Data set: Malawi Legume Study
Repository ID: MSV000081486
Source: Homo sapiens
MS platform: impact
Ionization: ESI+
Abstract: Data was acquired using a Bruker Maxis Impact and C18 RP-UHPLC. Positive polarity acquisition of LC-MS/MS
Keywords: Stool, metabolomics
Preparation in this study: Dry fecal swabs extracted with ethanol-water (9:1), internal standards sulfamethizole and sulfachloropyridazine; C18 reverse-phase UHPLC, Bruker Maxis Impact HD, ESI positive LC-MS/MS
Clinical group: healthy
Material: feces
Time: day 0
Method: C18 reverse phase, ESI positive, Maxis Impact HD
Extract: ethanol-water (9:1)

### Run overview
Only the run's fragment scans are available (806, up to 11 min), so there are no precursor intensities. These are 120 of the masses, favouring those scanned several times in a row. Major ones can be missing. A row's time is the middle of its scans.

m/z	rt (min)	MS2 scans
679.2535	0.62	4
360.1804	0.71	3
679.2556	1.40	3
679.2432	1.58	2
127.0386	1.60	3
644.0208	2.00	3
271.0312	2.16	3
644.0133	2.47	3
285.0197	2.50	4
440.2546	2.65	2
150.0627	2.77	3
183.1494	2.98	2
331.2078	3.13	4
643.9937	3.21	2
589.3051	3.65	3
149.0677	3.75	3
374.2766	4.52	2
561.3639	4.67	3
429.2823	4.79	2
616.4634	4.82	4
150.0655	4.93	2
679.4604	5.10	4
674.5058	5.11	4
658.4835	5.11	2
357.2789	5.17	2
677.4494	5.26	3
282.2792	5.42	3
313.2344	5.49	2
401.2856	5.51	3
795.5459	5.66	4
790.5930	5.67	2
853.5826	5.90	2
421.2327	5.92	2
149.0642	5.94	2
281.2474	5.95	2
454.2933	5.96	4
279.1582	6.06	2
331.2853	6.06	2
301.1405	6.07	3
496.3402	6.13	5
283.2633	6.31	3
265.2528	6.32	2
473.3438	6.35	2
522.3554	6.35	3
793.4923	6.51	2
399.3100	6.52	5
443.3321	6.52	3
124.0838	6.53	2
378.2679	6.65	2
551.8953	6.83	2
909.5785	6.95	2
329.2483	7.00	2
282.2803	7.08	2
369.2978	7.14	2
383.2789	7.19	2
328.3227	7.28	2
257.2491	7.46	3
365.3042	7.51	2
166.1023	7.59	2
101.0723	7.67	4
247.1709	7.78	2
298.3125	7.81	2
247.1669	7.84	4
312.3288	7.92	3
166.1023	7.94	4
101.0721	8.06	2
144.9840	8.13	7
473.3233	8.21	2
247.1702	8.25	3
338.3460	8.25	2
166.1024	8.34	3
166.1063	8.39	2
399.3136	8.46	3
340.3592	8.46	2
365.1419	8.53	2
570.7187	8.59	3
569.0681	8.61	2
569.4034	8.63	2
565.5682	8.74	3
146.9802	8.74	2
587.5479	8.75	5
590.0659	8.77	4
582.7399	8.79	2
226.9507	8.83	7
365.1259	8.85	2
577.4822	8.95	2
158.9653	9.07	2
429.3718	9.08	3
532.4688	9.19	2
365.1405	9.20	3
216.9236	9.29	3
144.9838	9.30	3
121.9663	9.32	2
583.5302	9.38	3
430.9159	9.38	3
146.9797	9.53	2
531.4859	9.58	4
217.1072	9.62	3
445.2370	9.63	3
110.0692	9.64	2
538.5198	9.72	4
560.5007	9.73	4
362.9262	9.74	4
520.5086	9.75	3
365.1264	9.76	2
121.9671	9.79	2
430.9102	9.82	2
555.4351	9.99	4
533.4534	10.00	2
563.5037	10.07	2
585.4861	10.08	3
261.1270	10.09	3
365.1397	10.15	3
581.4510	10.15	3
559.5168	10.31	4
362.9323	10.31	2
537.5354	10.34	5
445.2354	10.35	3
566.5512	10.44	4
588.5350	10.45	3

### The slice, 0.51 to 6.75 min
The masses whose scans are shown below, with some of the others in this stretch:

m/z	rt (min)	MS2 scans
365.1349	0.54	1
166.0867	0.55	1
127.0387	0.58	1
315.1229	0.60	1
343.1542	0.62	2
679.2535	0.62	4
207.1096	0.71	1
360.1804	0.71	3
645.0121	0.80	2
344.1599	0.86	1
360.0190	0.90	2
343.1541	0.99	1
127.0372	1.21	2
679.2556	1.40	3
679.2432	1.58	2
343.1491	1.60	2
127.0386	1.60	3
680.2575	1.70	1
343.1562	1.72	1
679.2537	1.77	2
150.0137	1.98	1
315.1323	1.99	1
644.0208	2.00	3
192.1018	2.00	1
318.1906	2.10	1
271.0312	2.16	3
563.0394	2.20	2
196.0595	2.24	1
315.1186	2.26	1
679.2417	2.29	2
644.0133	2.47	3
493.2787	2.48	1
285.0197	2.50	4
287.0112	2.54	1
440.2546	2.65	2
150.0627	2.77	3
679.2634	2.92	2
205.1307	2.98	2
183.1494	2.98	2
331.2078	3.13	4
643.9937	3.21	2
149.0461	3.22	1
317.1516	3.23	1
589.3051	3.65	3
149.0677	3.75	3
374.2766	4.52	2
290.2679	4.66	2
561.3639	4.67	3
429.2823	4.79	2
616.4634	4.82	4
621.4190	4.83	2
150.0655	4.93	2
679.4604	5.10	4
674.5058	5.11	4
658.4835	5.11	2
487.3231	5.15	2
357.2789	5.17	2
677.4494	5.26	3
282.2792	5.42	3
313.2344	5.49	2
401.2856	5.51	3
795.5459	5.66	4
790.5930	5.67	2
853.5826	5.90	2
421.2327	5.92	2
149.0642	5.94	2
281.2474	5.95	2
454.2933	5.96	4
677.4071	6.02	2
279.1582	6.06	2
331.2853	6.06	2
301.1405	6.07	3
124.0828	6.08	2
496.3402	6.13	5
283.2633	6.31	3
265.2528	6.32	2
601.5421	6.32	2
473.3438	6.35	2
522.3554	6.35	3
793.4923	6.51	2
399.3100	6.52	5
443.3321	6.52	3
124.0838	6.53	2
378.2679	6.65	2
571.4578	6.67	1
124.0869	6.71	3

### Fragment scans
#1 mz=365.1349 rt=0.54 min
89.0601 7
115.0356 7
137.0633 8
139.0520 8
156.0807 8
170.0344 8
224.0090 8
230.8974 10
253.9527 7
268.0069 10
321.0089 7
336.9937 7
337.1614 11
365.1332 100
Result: Ion formula probably C20H22NaO5+. This ion alone may not settle the call.

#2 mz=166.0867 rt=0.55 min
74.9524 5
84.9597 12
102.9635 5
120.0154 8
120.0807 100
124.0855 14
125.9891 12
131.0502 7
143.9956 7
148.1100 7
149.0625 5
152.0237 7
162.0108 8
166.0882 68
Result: Neutral losses: CH2O2 to 120.0807. Small ions: 120.0807 C8H10N+. Commonly read as 120.0807 (phenylalanine immonium), though other structures fit. Ranked ion formulas (unconfirmed): C9H12NO2+, score 0.38.

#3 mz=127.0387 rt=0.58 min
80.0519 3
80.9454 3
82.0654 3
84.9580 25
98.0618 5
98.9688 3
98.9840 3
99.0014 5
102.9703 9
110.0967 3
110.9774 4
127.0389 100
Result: Ion formula probably C6H7O3+. A better scan would help confirm this.

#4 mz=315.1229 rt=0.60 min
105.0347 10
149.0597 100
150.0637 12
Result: [M+H]+ of C18H18O5, probably Diethylene glycol dibenzoate, O=C(OCCOCCOC(=O)c1ccccc1)c1ccccc1.
Annotated peaks: 105.0347 = C7H5O+ benzoyl; 149.0597 = C9H9O2+ (*CCOC(=O)c1ccccc1)
Chance of each structure for C18H18O5 [M+H]+: Diethylene glycol dibenzoate, O=C(OCCOCCOC(=O)c1ccccc1)c1ccccc1 0.84; none of these 0.16

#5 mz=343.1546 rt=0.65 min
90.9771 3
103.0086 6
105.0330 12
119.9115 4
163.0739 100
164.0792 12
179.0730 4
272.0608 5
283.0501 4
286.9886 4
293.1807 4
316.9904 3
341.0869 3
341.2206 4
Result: The ion is C20H23O5+. A better scan would help confirm this.

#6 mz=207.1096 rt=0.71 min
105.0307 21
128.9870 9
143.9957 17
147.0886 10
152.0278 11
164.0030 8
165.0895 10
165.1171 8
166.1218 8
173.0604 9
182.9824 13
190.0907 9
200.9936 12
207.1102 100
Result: Ion formula probably C9H16N2NaO2+. This ion alone may not settle the call.

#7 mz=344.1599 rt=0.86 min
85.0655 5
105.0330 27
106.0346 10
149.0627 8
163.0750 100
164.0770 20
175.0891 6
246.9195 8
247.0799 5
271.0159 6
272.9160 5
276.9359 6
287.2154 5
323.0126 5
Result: Ion formula probably C20H23O5+. The selected precursor is its M+1 isotope peak.

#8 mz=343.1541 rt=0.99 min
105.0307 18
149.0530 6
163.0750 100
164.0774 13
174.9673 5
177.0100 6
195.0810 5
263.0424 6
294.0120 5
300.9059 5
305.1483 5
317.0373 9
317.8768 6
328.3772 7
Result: Tentatively Di(propylene glycol) dibenzoate, CC(COCC(C)OC(=O)c1ccccc1)OC(=O)c1ccccc1 or a related isomer (C20H22O5, [M+H]+). A better scan would help confirm this.
Annotated peaks: 163.0750 = C10H11O2+; 195.0810 = C14H11O+
Chance of each structure for C20H22O5 [M+H]+: Di(propylene glycol) dibenzoate, CC(COCC(C)OC(=O)c1ccccc1)OC(=O)c1ccccc1 0.42; 2-(2-benzoyloxypropoxy)propyl benzoate, CC(COC(=O)c1ccccc1)OCC(C)OC(=O)c1ccccc1 0.07; 3-(3-benzoyloxypropoxy)propyl benzoate, O=C(OCCCOCCCOC(=O)c1ccccc1)c1ccccc1 0.05; none of these 0.46

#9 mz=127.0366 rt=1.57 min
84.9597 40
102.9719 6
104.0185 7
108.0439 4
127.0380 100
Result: Likely inorganic or metal-containing ion.

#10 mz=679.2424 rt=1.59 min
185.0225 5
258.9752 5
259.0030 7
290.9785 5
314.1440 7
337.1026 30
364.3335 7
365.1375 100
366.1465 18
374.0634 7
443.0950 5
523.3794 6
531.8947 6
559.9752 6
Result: Ion formula probably C35H35N8O5S+. A better scan would help confirm this.
Chance of each structure for C35H34N8O5S [M+H]+: [C-]#[N+]C(=Cc1cc2c(s1)-c1ccc(N(C)CCOC(=O)NCc3ccc(COc4nc(N)nc5nc[nH]c45)cc3)cc1C2(C)C)C(=O)OC 0.15; COC(=O)C(C#N)=Cc1cc2c(s1)-c1ccc(N(C)CCOC(=O)NCc3ccc(COc4nc(N)nc5nc[nH]c45)cc3)cc1C2(C)C 0.09; none of these 0.76

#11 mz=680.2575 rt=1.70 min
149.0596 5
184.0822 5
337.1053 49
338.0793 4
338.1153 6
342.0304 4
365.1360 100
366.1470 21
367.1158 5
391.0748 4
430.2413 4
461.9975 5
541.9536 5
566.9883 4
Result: Ranked ion formulas (unconfirmed): C32H42NO15+, score 0.24.

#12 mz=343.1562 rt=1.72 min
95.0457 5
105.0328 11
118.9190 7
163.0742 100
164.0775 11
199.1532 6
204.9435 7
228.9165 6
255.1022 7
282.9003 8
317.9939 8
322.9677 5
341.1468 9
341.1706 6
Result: Likely Di(propylene glycol) dibenzoate, CC(COCC(C)OC(=O)c1ccccc1)OC(=O)c1ccccc1 or a close isomer (C20H22O5, [M+H]+). A better scan would help confirm this.
Annotated peaks: 105.0328 = C7H5O+; 163.0742 = C10H11O2+; 255.1022 = C16H15O3+
Chance of each structure for C20H22O5 [M+H]+: Di(propylene glycol) dibenzoate, CC(COCC(C)OC(=O)c1ccccc1)OC(=O)c1ccccc1 0.32; 2-(2-benzoyloxypropoxy)propyl benzoate, CC(COC(=O)c1ccccc1)OCC(C)OC(=O)c1ccccc1 0.06; 3-(3-benzoyloxypropoxy)propyl benzoate, O=C(OCCCOCCCOC(=O)c1ccccc1)c1ccccc1 0.05; none of these 0.57

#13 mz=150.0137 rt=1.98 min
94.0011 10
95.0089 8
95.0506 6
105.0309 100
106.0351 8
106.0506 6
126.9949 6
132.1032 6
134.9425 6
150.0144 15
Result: Unassigned.

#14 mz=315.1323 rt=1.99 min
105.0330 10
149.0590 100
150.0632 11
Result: Ranked ion formulas (unconfirmed): C17H19N2O4+, score 0.19.

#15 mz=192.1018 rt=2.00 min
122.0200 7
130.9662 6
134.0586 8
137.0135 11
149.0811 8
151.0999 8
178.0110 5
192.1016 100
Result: Ion formula probably C11H14NO2+.

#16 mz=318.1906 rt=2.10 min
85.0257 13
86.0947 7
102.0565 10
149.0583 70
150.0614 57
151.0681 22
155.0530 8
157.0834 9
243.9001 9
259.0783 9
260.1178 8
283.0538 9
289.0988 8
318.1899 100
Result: The ion is C15H28NO6+. A better scan would help confirm this.

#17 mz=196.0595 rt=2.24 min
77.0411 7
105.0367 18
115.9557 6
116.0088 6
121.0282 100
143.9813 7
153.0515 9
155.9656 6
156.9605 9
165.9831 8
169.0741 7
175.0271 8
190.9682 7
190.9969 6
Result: The ion is C9H10NO4+. A better scan would help confirm this.
Annotated peaks: 121.0282 = C7H5O2+

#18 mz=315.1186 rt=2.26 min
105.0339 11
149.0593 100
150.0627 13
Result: Ion formula probably C16H20NaO5+. This ion alone may not settle the call.
Annotated peaks: 105.0339 = C7H5O+; 149.0593 = C9H9O2+

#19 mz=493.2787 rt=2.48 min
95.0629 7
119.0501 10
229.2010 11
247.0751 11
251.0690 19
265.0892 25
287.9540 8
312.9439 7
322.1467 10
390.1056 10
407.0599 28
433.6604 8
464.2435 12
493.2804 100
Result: Ion formula probably C28H37N4O4+. A better scan would help confirm this.

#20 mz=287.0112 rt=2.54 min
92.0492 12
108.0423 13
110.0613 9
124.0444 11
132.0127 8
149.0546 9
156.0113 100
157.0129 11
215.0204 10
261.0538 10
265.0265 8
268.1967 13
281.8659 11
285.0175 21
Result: Unassigned.

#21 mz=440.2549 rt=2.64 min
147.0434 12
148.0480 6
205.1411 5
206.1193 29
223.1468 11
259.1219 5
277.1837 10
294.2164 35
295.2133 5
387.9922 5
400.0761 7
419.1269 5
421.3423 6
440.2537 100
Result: Likely formula C25H33N3O4 ([M+H]+, ion C25H34N3O4+).
Annotated peaks: 147.0434 = C9H7O2+; 206.1193 = C12H16NO2+; 223.1468 = C17H19+; 294.2164 = C16H28N3O2+; 440.2537 = precursor
Chance of each structure for C25H33N3O4 [M+H]+: O=C(C=Cc1ccc(O)cc1)NCCCCNCCCNC(=O)CCc1ccc(O)cc1 (in silico) 0.13; O=C(C=Cc1ccc(O)cc1)NCCCNCCCCNC(=O)CCc1ccc(O)cc1 (in silico) 0.04; none of these 0.83

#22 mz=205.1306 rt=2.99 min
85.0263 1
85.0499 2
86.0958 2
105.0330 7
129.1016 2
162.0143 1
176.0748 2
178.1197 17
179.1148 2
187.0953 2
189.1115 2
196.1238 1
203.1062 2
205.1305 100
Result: The ion is C10H18N2NaO+. A better scan would help confirm this.
Annotated peaks: 86.0958 = C5H12N+; 105.0330 = C7H5O+; 129.1016 = C6H13N2O+; 178.1197 = C9H17NNaO+; 179.1148 = C8H16N2NaO+; 205.1305 = precursor

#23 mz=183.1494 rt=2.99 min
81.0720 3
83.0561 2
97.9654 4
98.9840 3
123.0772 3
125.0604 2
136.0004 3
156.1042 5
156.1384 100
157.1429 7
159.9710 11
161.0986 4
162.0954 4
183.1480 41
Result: Likely formula C10H18N2O ([M+H]+, ion C10H19N2O+). A better scan would help confirm this.
Annotated peaks: 156.1384 = C9H18NO+; 183.1480 = precursor

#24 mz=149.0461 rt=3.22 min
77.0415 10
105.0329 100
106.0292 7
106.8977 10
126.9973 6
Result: Likely formula C6H4N4O ([M+H]+, ion C6H5N4O+).

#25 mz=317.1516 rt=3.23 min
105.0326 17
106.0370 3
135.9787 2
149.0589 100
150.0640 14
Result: Likely formula C17H20N2O4 ([M+H]+, ion C17H21N2O4+).
Annotated peaks: 105.0326 = C7H5O+; 149.0589 = C9H9O2+

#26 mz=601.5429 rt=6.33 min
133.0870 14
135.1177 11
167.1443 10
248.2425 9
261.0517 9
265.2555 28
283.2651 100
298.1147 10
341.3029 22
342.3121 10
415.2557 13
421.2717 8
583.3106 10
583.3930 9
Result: Ion formula probably C36H73O6+.
Annotated peaks: 135.1177 = C10H15+; 167.1443 = C11H19O+; 283.2651 = C18H35O2+; 341.3029 = C21H41O3+

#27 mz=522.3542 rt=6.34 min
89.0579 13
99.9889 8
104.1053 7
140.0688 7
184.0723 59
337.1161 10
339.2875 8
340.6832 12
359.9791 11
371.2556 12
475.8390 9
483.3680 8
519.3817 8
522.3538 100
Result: The ion is C26H53NO7P+.

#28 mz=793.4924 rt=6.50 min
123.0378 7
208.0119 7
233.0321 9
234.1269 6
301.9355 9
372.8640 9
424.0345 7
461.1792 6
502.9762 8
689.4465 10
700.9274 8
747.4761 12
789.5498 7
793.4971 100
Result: Ion formula probably C42H75NaO10P+. This ion alone may not settle the call.

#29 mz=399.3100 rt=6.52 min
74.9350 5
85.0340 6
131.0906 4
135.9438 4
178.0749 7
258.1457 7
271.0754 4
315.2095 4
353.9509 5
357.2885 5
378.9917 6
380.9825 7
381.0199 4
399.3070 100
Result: Ion formula probably C21H44NaO5+. This ion alone may not settle the call.

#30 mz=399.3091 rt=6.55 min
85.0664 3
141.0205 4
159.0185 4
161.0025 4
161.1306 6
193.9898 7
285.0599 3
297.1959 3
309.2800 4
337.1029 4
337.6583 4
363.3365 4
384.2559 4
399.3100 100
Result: The ion is C21H44NaO5+. This ion alone may not settle the call.

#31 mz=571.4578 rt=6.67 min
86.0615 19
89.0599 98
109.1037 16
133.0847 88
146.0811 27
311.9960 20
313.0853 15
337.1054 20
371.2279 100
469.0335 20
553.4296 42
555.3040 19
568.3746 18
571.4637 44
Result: Ion formula probably C33H63O7+.

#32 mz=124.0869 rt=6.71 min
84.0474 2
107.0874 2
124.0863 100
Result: Ion formula probably C6H10N3+. A better scan would help confirm this.

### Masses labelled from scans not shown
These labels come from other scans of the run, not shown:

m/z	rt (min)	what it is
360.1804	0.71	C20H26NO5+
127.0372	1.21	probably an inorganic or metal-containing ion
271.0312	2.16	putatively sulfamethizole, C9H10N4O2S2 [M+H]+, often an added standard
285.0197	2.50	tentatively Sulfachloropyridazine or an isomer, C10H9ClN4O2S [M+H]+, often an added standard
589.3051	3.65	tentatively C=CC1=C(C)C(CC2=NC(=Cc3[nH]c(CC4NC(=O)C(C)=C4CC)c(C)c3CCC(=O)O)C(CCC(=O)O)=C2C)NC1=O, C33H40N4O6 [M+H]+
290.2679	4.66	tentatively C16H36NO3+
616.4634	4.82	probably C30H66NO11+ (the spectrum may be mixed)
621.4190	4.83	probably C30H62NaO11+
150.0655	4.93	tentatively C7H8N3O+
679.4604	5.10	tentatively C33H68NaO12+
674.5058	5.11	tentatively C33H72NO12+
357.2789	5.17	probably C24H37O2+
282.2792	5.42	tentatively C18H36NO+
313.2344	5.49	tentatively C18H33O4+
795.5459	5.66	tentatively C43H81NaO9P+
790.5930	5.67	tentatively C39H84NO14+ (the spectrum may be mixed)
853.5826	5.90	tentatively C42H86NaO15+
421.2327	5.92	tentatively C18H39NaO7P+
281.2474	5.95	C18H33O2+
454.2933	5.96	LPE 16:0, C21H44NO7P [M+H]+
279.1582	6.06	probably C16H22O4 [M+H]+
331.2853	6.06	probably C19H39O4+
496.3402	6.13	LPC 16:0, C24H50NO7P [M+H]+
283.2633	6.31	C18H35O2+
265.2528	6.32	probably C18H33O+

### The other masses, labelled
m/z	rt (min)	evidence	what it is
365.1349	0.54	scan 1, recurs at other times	tentatively C20H22NaO5+ (perhaps background, or a peak's tail)
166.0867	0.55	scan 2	unknown
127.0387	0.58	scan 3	tentatively C6H7O3+
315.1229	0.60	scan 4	likely Diethylene glycol dibenzoate, C18H18O5 [M+H]+, usually a lab contaminant
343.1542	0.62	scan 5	probably C20H23O5+
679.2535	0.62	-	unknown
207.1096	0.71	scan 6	tentatively C9H16N2NaO2+
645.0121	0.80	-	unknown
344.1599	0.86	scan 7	perhaps an isotope peak of C20H23O5+
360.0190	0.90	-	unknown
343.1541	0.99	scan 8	tentatively Di(propylene glycol) dibenzoate or an isomer, C20H22O5 [M+H]+, usually a lab contaminant
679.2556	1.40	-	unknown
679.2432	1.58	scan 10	tentatively C35H35N8O5S+
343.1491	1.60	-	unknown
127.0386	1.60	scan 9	probably an inorganic or metal-containing ion
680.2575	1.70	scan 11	unknown
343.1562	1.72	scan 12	likely Di(propylene glycol) dibenzoate or an isomer, C20H22O5 [M+H]+, usually a lab contaminant
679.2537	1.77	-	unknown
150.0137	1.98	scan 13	unknown
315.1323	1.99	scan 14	unknown
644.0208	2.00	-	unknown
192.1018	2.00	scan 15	tentatively C11H14NO2+
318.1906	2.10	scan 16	probably C15H28NO6+
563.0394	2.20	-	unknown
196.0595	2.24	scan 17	probably C9H10NO4+
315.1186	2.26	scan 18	tentatively C16H20NaO5+
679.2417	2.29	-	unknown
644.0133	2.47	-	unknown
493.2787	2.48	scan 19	tentatively C28H37N4O4+
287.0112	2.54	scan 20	unknown
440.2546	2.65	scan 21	probably C25H33N3O4 [M+H]+
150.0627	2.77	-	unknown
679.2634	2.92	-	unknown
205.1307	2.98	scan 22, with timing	probably [M+Na]+ of the molecule that gives 183.1494 (C10H18N2O)
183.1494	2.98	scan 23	probably C10H18N2O [M+H]+
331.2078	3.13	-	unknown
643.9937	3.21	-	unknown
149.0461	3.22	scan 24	probably C6H4N4O [M+H]+
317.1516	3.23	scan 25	probably C17H20N2O4 [M+H]+
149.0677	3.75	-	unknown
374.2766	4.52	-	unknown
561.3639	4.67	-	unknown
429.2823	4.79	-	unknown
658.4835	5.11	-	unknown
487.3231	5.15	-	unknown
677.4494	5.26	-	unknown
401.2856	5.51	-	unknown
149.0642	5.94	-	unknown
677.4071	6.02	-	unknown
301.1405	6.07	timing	probably [M+Na]+ of the molecule that gives 279.1582 (C16H22O4)
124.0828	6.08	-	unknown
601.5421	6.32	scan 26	tentatively C36H73O6+
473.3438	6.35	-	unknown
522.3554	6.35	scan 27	probably C26H53NO7P+
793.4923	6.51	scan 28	tentatively C42H75NaO10P+
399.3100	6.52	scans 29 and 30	tentatively C21H44NaO5+
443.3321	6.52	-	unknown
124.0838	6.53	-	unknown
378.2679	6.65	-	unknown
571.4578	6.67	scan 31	tentatively C33H63O7+
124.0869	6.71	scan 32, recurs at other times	tentatively C6H10N3+ (perhaps background, or a peak's tail)

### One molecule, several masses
- At 2.98 min, 2 masses probably come from one molecule, C10H18N2O: 183.1494 [M+H]+ and 205.1307 [M+Na]+.
- At 6.06 min, 2 masses probably come from one molecule, C16H22O4: 279.1582 [M+H]+ and 301.1405 [M+Na]+.